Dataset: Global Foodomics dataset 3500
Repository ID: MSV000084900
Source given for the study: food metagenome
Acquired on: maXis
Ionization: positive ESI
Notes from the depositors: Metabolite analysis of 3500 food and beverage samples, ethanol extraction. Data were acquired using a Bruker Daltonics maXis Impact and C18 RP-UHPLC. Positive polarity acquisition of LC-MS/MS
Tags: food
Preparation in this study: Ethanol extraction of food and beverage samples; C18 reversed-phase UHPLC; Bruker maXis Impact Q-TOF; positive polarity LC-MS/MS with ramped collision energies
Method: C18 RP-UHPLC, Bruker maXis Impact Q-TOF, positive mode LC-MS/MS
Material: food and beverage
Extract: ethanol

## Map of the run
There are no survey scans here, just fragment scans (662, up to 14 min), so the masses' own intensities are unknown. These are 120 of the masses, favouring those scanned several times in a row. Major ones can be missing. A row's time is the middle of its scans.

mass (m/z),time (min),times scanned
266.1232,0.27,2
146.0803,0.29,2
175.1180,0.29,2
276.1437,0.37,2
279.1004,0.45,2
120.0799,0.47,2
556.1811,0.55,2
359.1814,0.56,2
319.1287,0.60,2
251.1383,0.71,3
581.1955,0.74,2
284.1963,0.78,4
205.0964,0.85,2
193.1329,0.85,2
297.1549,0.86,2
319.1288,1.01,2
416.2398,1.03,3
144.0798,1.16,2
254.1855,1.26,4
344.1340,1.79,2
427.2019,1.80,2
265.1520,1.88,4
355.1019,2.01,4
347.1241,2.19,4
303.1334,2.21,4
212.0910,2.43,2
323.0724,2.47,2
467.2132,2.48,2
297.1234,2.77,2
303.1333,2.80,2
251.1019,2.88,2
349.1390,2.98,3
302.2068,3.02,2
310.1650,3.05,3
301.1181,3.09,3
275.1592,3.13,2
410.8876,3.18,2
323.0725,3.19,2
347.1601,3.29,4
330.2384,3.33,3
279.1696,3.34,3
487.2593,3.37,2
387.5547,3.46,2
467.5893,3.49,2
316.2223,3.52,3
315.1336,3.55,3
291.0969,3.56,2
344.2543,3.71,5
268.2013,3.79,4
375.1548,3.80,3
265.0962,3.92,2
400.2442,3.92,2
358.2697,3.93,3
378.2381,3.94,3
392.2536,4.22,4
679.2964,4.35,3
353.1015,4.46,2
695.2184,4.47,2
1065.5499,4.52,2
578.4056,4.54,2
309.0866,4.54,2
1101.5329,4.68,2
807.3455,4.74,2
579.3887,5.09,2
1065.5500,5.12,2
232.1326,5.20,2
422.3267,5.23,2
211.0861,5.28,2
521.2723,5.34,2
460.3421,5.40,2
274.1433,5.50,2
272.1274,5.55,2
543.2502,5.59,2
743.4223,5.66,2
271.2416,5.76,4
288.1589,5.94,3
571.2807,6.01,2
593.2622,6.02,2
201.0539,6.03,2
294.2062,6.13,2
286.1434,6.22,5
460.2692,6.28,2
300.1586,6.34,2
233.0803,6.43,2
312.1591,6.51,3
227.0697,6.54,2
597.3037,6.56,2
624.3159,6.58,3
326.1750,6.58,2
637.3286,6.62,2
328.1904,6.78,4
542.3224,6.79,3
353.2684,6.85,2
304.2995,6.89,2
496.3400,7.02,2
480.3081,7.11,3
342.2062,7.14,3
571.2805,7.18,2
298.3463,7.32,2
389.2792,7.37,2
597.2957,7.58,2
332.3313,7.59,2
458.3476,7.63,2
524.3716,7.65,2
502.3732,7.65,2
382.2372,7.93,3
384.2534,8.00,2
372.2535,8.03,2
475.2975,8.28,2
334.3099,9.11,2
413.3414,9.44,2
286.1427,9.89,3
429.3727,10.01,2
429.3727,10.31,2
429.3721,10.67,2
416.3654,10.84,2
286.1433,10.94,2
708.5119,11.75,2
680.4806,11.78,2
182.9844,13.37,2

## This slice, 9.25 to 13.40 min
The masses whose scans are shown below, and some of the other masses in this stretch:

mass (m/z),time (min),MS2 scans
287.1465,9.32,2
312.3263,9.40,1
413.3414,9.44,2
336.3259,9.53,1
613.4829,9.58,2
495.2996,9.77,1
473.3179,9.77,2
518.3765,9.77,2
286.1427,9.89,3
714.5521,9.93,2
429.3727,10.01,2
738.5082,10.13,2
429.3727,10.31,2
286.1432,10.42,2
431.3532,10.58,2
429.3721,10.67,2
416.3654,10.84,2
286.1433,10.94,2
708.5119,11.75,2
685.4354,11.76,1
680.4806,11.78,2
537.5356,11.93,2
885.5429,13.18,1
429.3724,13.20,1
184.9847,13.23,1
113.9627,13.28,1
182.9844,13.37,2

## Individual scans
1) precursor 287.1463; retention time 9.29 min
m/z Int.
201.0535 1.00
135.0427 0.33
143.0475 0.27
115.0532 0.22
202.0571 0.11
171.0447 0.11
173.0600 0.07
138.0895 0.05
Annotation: Ion formula probably C17H20NO3+. The selected precursor is its M+1 isotope peak.

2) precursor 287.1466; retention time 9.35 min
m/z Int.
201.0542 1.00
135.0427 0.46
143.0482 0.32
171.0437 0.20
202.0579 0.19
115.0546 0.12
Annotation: Ion formula probably C17H20NO3+. Class: Benzodioxoles. The selected precursor is its M+1 isotope peak.

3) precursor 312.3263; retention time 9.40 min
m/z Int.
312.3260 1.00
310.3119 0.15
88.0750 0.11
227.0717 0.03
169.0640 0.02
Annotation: Composition C20H42NO+; not identified further. This scan alone may not settle the call.

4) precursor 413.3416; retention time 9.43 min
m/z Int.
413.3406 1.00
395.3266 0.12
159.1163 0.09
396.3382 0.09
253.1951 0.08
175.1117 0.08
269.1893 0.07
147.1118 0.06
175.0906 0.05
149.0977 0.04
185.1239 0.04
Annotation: C28H45O2+; most likely C28H44O2 as [M+H]+. No structure assigned. Class: Steroids and steroid derivatives.
Structure candidates for C28H44O2 [M+H]+, most likely first:
- 1alpha-hydroxyvitamin D2, C=C1C(=CC=C2CCCC3(C)C2CCC3C(C)C=CC(C)C(C)C)CC(O)CC1O, p=41%
- 5,6-Epoxyergosterol, CC(C)C(C)C=CC(C)C1CCC2C3=CC4OC45CC(O)CCC5(C)C3CCC21C, p=10%
- C=C1C(=CC=C2CCC3(C)C(CCC3C(C)C=CC(C)C(C)C)C2)CC(O)CC1O, p=7%
- C=C1CC(=CC=C2CCCC3(C)C2CCC3C(C)C=CC(C)C(C)C)C(O)CC1O, p=5%
- other, p=37%
Peak formulas, by exact mass:
- m/z 159.1163 C12H15+
- m/z 175.1117 C12H15O+
- m/z 253.1951 C19H25+
- m/z 269.1893 C19H25O+
- m/z 395.3266 C28H43O+ (loss of H2O)
- m/z 396.3382 C28H44O+•
- m/z 413.3406 precursor

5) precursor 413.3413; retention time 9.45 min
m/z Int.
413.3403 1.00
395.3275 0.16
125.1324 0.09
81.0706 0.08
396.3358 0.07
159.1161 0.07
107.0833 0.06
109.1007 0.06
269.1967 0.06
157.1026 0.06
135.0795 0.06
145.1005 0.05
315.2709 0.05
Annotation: C28H45O2+; most likely C28H44O2 as [M+H]+. No structure assigned. Class: Steroids and steroid derivatives.
Structure candidates for C28H44O2 [M+H]+, most likely first:
- 1alpha-hydroxyvitamin D2, C=C1C(=CC=C2CCCC3(C)C2CCC3C(C)C=CC(C)C(C)C)CC(O)CC1O, p=39%
- C=C1CCC(O)CC1=CC=C1CCCC2(C)C1CC(O)C2C(C)C=CC(C)C(C)C, p=9%
- C=C1CCC(O)CC1=CC=C1CCCC2(C)C1CCC2C(C)C=C(O)C(C)C(C)C, p=8%
- CC(C)C(C)C=CC(C)C1CC(=O)C2=C3CCC4CC(O)CCC4(C)C3CCC21C, p=6%
- C=C1CC(=C)C(O)CC1=CC=C1CCCC2(C)C1CCC2C(C)CCCC(C)(C)O, p=5%
- other, p=33%
Peak formulas, by exact mass:
- m/z 109.1007 C8H13+
- m/z 125.1324 C9H17+
- m/z 135.0795 C9H11O+
- m/z 145.1005 C11H13+
- m/z 159.1161 C12H15+
- m/z 395.3275 C28H43O+ (loss of H2O)
- m/z 396.3358 C28H44O+•
- m/z 413.3403 precursor

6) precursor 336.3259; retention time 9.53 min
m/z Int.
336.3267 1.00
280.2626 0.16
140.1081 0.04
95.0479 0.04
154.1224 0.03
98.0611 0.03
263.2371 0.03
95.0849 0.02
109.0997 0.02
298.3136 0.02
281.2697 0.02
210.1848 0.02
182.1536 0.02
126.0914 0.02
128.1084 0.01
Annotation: Mass differences fit C4H8 to 280.2626. Ranked ion formulas (unconfirmed): C22H42NO+, score 0.83. The first would be C22H41NO as [M+H]+. Assuming C22H42NO+: assigned product ions: 280.2626 C18H34NO+, 210.1848 C13H24NO+, 182.1536 C11H20NO+, 154.1224 C9H16NO+, 126.0914 C7H12NO+, 109.0997 C8H13+, 95.0849 C7H11+, 95.0479 C6H7O+. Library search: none.

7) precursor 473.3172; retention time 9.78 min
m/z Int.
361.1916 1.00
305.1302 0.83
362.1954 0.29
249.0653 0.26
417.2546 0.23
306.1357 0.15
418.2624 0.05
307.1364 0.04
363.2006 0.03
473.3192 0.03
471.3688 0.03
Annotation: C29H46O3P+; most likely C29H45O3P as [M+H]+. No structure assigned. Class: Benzene and substituted derivatives.
Structure candidates for C29H45O3P [M+H]+, most likely first:
- CC(C)(C)c1ccc(OP(C)(=O)Oc2ccc(C(C)(C)C)cc2C(C)(C)C)c(C(C)(C)C)c1, p=25%
- bis(2,4-ditert-butylphenyl) methyl phosphite, COP(Oc1ccc(C(C)(C)C)cc1C(C)(C)C)Oc1ccc(C(C)(C)C)cc1C(C)(C)C, p=14%
- Cc1cc(C(C)(C)C)c(OP(O)Oc2ccc(C(C)(C)C)cc2C(C)(C)C)c(C(C)(C)C)c1, p=11%
- other, p=50%
Peak formulas, by exact mass:
- m/z 249.0653 C13H14O3P+
- m/z 305.1302 C17H22O3P+
- m/z 361.1916 C21H30O3P+
- m/z 417.2546 C25H38O3P+ (loss of C4H8)
- m/z 473.3192 precursor

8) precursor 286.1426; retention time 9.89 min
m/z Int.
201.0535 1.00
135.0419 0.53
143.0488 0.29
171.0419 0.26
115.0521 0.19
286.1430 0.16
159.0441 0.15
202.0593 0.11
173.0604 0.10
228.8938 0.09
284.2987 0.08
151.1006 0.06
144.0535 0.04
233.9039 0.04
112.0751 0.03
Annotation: Neutral formula C17H19NO3 ([M+H]+); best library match Piperine, SMILES O=C(C=CC=Cc1ccc2c(c1)OCO2)N1CCCCC1. Regioisomers cannot be ruled out by MS2. Compound class: Alkaloids and derivatives.
Peak formulas, by exact mass:
- m/z 112.0751 C6H10NO+
- m/z 143.0488 C10H7O+
- m/z 171.0419 C11H7O2+
- m/z 201.0535 C12H9O3+ (loss of C5H11N)
- m/z 286.1430 precursor

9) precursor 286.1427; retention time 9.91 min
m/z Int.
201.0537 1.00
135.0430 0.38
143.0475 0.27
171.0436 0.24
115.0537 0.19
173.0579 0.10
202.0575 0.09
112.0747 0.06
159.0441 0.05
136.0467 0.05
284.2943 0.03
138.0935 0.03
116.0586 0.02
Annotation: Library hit: Piperine; C17H19NO3; [M+H]+; O=C(C=CC=Cc1ccc2c(c1)OCO2)N1CCCCC1. No standard was run, so an isomer is possible. Belongs to Alkaloids and derivatives.
Peak formulas, by exact mass:
- m/z 112.0747 C6H10NO+
- m/z 115.0537 C9H7+
- m/z 135.0430 C8H7O2+
- m/z 143.0475 C10H7O+
- m/z 159.0441 C10H7O2+
- m/z 171.0436 C11H7O2+
- m/z 173.0579 C11H9O2+
- m/z 201.0537 C12H9O3+ (loss of C5H11N)

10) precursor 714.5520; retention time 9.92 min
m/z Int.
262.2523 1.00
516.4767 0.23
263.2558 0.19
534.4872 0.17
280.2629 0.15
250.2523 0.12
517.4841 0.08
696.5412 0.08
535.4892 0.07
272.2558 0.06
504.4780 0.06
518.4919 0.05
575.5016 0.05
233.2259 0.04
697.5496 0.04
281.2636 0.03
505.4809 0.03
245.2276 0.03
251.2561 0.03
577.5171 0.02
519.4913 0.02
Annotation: Tentatively the lipid HexCer 34:2;O3 (C40H75NO9, [M+H]+).
Peak formulas, by exact mass:
- m/z 233.2259 C17H29+
- m/z 250.2523 C17H32N+
- m/z 262.2523 C18H32N+
- m/z 272.2558 C16H34NO2+
- m/z 280.2629 C18H34NO+
- m/z 516.4767 C34H62NO2+
- m/z 518.4919 C34H64NO2+
- m/z 534.4872 C34H64NO3+
- m/z 575.5016 C37H67O4+
- m/z 696.5412 C40H74NO8+ (loss of H2O)

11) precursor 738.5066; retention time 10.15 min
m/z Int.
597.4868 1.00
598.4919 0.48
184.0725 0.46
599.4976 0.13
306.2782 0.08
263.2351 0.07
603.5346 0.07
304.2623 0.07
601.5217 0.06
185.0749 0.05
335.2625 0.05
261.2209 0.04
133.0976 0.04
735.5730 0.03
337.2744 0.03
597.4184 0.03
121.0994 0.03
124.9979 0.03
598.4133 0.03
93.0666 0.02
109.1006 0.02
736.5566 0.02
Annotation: Composition C41H73NO8P+; not identified further. Class: Glycerophospholipids.
Peak formulas, by exact mass:
- m/z 184.0725 C5H15NO4P+
- m/z 261.2209 C18H29O+
- m/z 263.2351 C18H31O+
- m/z 304.2623 C20H34NO+
- m/z 306.2782 C20H36NO+
- m/z 597.4868 C39H65O4+
- m/z 603.5346 C39H71O4+

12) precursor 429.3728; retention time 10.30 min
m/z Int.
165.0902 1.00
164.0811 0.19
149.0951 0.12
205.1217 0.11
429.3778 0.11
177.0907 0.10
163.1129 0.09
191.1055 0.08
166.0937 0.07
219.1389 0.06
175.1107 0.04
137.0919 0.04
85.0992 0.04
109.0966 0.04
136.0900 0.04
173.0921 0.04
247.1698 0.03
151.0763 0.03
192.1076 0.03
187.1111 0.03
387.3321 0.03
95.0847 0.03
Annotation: Composition C29H49O2+; not identified further. Class: Prenol lipids. This scan alone may not settle the call.
Peak formulas, by exact mass:
- m/z 149.0951 C10H13O+
- m/z 164.0811 C10H12O2+•
- m/z 165.0902 C10H13O2+
- m/z 175.1107 C12H15O+
- m/z 177.0907 C11H13O2+
- m/z 191.1055 C12H15O2+
- m/z 205.1217 C13H17O2+

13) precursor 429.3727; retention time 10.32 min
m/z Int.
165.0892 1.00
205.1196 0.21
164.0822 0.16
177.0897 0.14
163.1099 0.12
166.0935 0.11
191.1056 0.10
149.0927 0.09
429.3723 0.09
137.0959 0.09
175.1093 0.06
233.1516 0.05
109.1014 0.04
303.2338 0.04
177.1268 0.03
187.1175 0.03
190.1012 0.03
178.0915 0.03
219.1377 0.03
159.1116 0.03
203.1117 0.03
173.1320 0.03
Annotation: Composition C29H49O2+; not identified further. Class: Prenol lipids.
Structure candidates for C29H48O2 [M+H]+, most likely first:
- Cc1c(C)c2c(c(C)c1O)CCC(C)(C=CCC(C)CCCC(C)CCCC(C)C)O2, p=26%
- other, p=74%
Peak formulas, by exact mass:
- m/z 137.0959 C9H13O+
- m/z 163.1099 C11H15O+
- m/z 164.0822 C10H12O2+•
- m/z 165.0892 C10H13O2+
- m/z 177.0897 C11H13O2+
- m/z 191.1056 C12H15O2+
- m/z 233.1516 C15H21O2+
- m/z 429.3723 precursor

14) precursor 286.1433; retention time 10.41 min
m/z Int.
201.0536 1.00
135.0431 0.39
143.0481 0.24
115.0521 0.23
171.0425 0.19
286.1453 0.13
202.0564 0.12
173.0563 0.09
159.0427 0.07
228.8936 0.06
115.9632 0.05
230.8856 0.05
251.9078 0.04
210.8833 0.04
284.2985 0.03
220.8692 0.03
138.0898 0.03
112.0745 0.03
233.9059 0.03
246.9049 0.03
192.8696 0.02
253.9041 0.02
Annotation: [M+H]+, C17H19NO3, O=C(C=CC=Cc1ccc2c(c1)OCO2)N1CCCCC1, Piperine [level 2]. (Alkaloids and derivatives).
Peak formulas, by exact mass:
- m/z 112.0745 C6H10NO+
- m/z 135.0431 C8H7O2+
- m/z 143.0481 C10H7O+
- m/z 159.0427 C10H7O2+
- m/z 171.0425 C11H7O2+
- m/z 201.0536 C12H9O3+ (loss of C5H11N)
- m/z 286.1453 precursor

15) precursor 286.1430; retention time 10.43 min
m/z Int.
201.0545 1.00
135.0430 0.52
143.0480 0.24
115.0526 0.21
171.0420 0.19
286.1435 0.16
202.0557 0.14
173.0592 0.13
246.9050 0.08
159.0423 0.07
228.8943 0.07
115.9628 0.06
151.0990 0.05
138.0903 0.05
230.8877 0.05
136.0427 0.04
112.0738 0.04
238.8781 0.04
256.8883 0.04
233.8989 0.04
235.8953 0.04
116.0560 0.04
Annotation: Formula C17H19NO3, ion [M+H]+. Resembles Piperine (O=C(C=CC=Cc1ccc2c(c1)OCO2)N1CCCCC1) but not peak for peak; possibly an isomer. Compound class: Alkaloids and derivatives.
Peak formulas, by exact mass:
- m/z 115.0526 C9H7+
- m/z 135.0430 C8H7O2+
- m/z 143.0480 C10H7O+
- m/z 159.0423 C10H7O2+
- m/z 171.0420 C11H7O2+
- m/z 173.0592 C11H9O2+
- m/z 201.0545 C12H9O3+ (loss of C5H11N)
- m/z 286.1435 precursor

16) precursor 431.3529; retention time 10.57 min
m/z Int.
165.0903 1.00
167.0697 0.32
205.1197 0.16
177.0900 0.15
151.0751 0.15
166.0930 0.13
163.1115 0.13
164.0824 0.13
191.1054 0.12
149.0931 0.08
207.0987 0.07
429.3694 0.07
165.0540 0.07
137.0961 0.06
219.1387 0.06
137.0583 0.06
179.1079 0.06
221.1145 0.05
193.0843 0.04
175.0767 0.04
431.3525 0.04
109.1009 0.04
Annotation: Ion formula probably C28H47O3+. This scan alone may not settle the call.
Peak formulas, by exact mass:
- m/z 137.0583 C8H9O2+
- m/z 137.0961 C9H13O+
- m/z 151.0751 C9H11O2+
- m/z 163.1115 C11H15O+
- m/z 164.0824 C10H12O2+•
- m/z 165.0540 C9H9O3+
- m/z 165.0903 C10H13O2+
- m/z 167.0697 C9H11O3+
- m/z 177.0900 C11H13O2+
- m/z 191.1054 C12H15O2+
- m/z 193.0843 C11H13O3+
- m/z 205.1197 C13H17O2+
- m/z 221.1145 C13H17O3+
- m/z 431.3525 precursor

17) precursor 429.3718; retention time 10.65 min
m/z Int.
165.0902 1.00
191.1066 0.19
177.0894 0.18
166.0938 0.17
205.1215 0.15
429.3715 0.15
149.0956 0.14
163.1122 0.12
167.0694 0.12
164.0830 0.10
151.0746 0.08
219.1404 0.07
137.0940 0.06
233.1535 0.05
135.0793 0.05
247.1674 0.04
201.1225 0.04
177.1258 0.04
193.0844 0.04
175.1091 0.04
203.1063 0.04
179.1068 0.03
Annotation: C29H49O2+; most likely C29H48O2 as [M+H]+. No structure assigned. Class: Prenol lipids.
Peak formulas, by exact mass:
- m/z 135.0793 C9H11O+
- m/z 149.0956 C10H13O+
- m/z 151.0746 C9H11O2+
- m/z 165.0902 C10H13O2+
- m/z 177.0894 C11H13O2+
- m/z 191.1066 C12H15O2+
- m/z 205.1215 C13H17O2+
- m/z 233.1535 C15H21O2+
- m/z 247.1674 C16H23O2+
- m/z 429.3715 precursor

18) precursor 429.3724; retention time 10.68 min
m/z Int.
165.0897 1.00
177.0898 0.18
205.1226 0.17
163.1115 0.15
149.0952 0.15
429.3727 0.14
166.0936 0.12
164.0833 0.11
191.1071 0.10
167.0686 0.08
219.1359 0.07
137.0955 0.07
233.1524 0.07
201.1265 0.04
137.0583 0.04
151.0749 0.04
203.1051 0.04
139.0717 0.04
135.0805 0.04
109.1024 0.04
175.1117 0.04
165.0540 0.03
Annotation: Composition C29H49O2+; not identified further. Class: Prenol lipids.
Structure candidates, most likely first:
- Cc1c(C)c2c(c(C)c1O)C=CC(C)(CCCC(C)CCCC(C)CCCC(C)C)O2 as [M+H]+, p=12%
- Tocopherylquinone, CC1=C(C)C(=O)C(CCC(C)(O)CCCC(C)CCCC(C)CCCC(C)C)=C(C)C1=O as [M+H-H2O]+, p=9%
- Cc1c(C)c2c(c(C)c1O)CCC(C)(CCCC(C)CCCC(C)CCCC(C)(C)O)O2 as [M+H-H2O]+, p=4%
- 13-hydroxy-alpha-tocopherol, Cc1c(C)c2c(c(C)c1O)CCC(C)(CCCC(C)CCCC(C)CCCC(C)CO)O2 as [M+H-H2O]+, p=3%
- other, p=72%
Peak formulas, by exact mass:
- m/z 137.0583 C8H9O2+
- m/z 137.0955 C9H13O+
- m/z 149.0952 C10H13O+
- m/z 151.0749 C9H11O2+
- m/z 163.1115 C11H15O+
- m/z 165.0897 C10H13O2+
- m/z 177.0898 C11H13O2+
- m/z 201.1265 C14H17O+
- m/z 203.1051 C13H15O2+
- m/z 219.1359 C14H19O2+
- m/z 233.1524 C15H21O2+
- m/z 429.3727 precursor

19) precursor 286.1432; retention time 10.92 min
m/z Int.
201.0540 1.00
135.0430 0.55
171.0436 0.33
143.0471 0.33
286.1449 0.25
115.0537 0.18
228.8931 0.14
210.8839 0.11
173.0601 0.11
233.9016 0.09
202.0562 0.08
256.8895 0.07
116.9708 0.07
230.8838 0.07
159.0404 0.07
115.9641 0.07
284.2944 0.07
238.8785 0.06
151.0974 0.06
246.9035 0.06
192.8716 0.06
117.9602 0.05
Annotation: Composition C17H20NO3+; not identified further. Class: Benzodioxoles. This scan alone may not settle the call.
Peak formulas, by exact mass:
- m/z 115.0537 C9H7+
- m/z 135.0430 C8H7O2+
- m/z 171.0436 C11H7O2+
- m/z 201.0540 C12H9O3+ (loss of C5H11N)
- m/z 286.1449 precursor

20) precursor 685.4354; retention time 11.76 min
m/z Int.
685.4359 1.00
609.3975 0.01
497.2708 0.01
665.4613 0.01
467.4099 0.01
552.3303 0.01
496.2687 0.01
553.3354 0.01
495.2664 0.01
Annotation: [M+Na]+ of C42H63O4P, probably Tris(2,4-di-tert-butylphenyl)phosphate, CC(C)(C)c1ccc(OP(=O)(Oc2ccc(C(C)(C)C)cc2C(C)(C)C)Oc2ccc(C(C)(C)C)cc2C(C)(C)C)c(C(C)(C)C)c1. Class: Organic phosphoric acids and derivatives. Another ion of the same compound would help confirm this.
Peak formulas, by exact mass:
- m/z 553.3354 C32H51NaO4P+
- m/z 609.3975 C36H59NaO4P+ (loss of C6H4)
- m/z 685.4359 precursor

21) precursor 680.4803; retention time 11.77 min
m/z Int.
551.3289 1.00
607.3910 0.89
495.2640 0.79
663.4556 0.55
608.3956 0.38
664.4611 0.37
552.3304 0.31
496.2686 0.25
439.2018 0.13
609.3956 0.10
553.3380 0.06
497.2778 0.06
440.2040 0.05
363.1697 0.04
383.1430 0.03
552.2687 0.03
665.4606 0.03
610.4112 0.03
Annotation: Appears at about the same time as scan 20, and together they fit one molecule, C42H63O4P, as [M+Na]+ there and [M+NH4]+ here. So this ion is probably C42H67NO4P+.
Peak formulas, by exact mass:
- m/z 363.1697 C20H28O4P+
- m/z 439.2018 C26H32O4P+
- m/z 495.2640 C30H40O4P+
- m/z 497.2778 C30H42O4P+
- m/z 553.3380 C34H50O4P+
- m/z 607.3910 C38H56O4P+ (loss of C4H11N)
- m/z 664.4611 C42H65O4P+•

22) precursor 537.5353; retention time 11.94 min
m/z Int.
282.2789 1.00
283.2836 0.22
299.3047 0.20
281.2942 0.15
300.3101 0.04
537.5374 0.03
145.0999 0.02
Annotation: [M+H]+ of C34H68N2O2; a weak lead is N-[2-(hexadecanoylamino)ethyl]hexadecanamide, CCCCCCCCCCCCCCCC(=O)NCCNC(=O)CCCCCCCCCCCCCCC or something close to it. Class: Fatty Acyls.
Peak formulas, by exact mass:
- m/z 281.2942 C18H37N2+
- m/z 282.2789 C18H36NO+
- m/z 299.3047 C18H39N2O+
- m/z 537.5374 precursor

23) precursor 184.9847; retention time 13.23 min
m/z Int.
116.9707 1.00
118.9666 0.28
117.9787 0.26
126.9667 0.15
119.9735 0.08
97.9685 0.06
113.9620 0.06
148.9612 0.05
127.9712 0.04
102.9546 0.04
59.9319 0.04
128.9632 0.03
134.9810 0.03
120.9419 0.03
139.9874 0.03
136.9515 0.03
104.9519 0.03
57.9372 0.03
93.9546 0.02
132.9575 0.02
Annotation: Reads as inorganic or metal-containing ion.

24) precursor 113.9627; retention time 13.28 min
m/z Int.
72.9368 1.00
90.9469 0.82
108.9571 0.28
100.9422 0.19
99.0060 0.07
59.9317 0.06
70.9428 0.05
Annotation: Reads as inorganic or metal-containing ion.

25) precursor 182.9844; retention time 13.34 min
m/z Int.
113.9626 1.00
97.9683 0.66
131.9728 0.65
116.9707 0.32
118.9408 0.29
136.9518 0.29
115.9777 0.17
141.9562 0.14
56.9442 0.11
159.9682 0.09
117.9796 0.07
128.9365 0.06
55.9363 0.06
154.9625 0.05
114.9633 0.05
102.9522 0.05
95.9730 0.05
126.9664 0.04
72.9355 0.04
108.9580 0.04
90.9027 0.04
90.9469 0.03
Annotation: Reads as inorganic or metal-containing ion.

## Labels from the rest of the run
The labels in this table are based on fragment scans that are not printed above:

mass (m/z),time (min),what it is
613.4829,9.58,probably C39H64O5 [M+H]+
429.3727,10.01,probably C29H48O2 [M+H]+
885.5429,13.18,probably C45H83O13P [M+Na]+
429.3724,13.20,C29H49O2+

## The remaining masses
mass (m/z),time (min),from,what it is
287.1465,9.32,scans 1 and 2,perhaps an isotope peak of C17H20NO3+
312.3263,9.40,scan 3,probably C20H42NO+
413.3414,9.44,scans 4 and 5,probably C28H44O2 [M+H]+
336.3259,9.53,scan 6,no label
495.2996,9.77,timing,probably [M+Na]+ of the molecule that gives 473.3179 (C29H45O3P)
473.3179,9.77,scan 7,probably C29H45O3P [M+H]+
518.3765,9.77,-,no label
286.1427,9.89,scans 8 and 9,"putatively Piperine, C17H19NO3 [M+H]+"
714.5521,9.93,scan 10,"tentatively HexCer 34:2;O3, C40H75NO9 [M+H]+"
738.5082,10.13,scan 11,C41H73NO8P+
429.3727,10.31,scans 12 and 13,probably C29H49O2+
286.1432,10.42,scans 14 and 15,"putatively Piperine, C17H19NO3 [M+H]+"
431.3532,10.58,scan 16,tentatively C28H47O3+
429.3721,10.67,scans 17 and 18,probably C29H48O2 [M+H]+
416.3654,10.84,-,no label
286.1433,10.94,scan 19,probably C17H20NO3+
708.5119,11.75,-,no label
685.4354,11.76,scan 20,"likely Tris(2,4-di-tert-butylphenyl)phosphate, C42H63O4P [M+Na]+, usually a lab contaminant"
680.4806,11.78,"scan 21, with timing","probably [M+NH4]+ of the molecule that gives 685.4354 (likely Tris(2,4-di-tert-butylphenyl)phosphate), usually a lab contaminant"
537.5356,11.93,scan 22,"tentatively N-[2-(hexadecanoylamino)ethyl]hexadecanamide or an isomer, C34H68N2O2 [M+H]+, usually a lab contaminant"
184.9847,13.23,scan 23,probably an inorganic or metal-containing ion
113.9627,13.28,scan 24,probably an inorganic or metal-containing ion
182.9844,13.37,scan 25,probably an inorganic or metal-containing ion

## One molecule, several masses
- At 9.77 min, 2 masses probably come from one molecule, C29H45O3P: 473.3179 [M+H]+ and 495.2996 [M+Na]+.
- At 11.76 min, 2 masses probably come from one molecule, likely Tris(2,4-di-tert-butylphenyl)phosphate (C42H63O4P), usually a lab contaminant: 685.4354 [M+Na]+ and 680.4806 [M+NH4]+.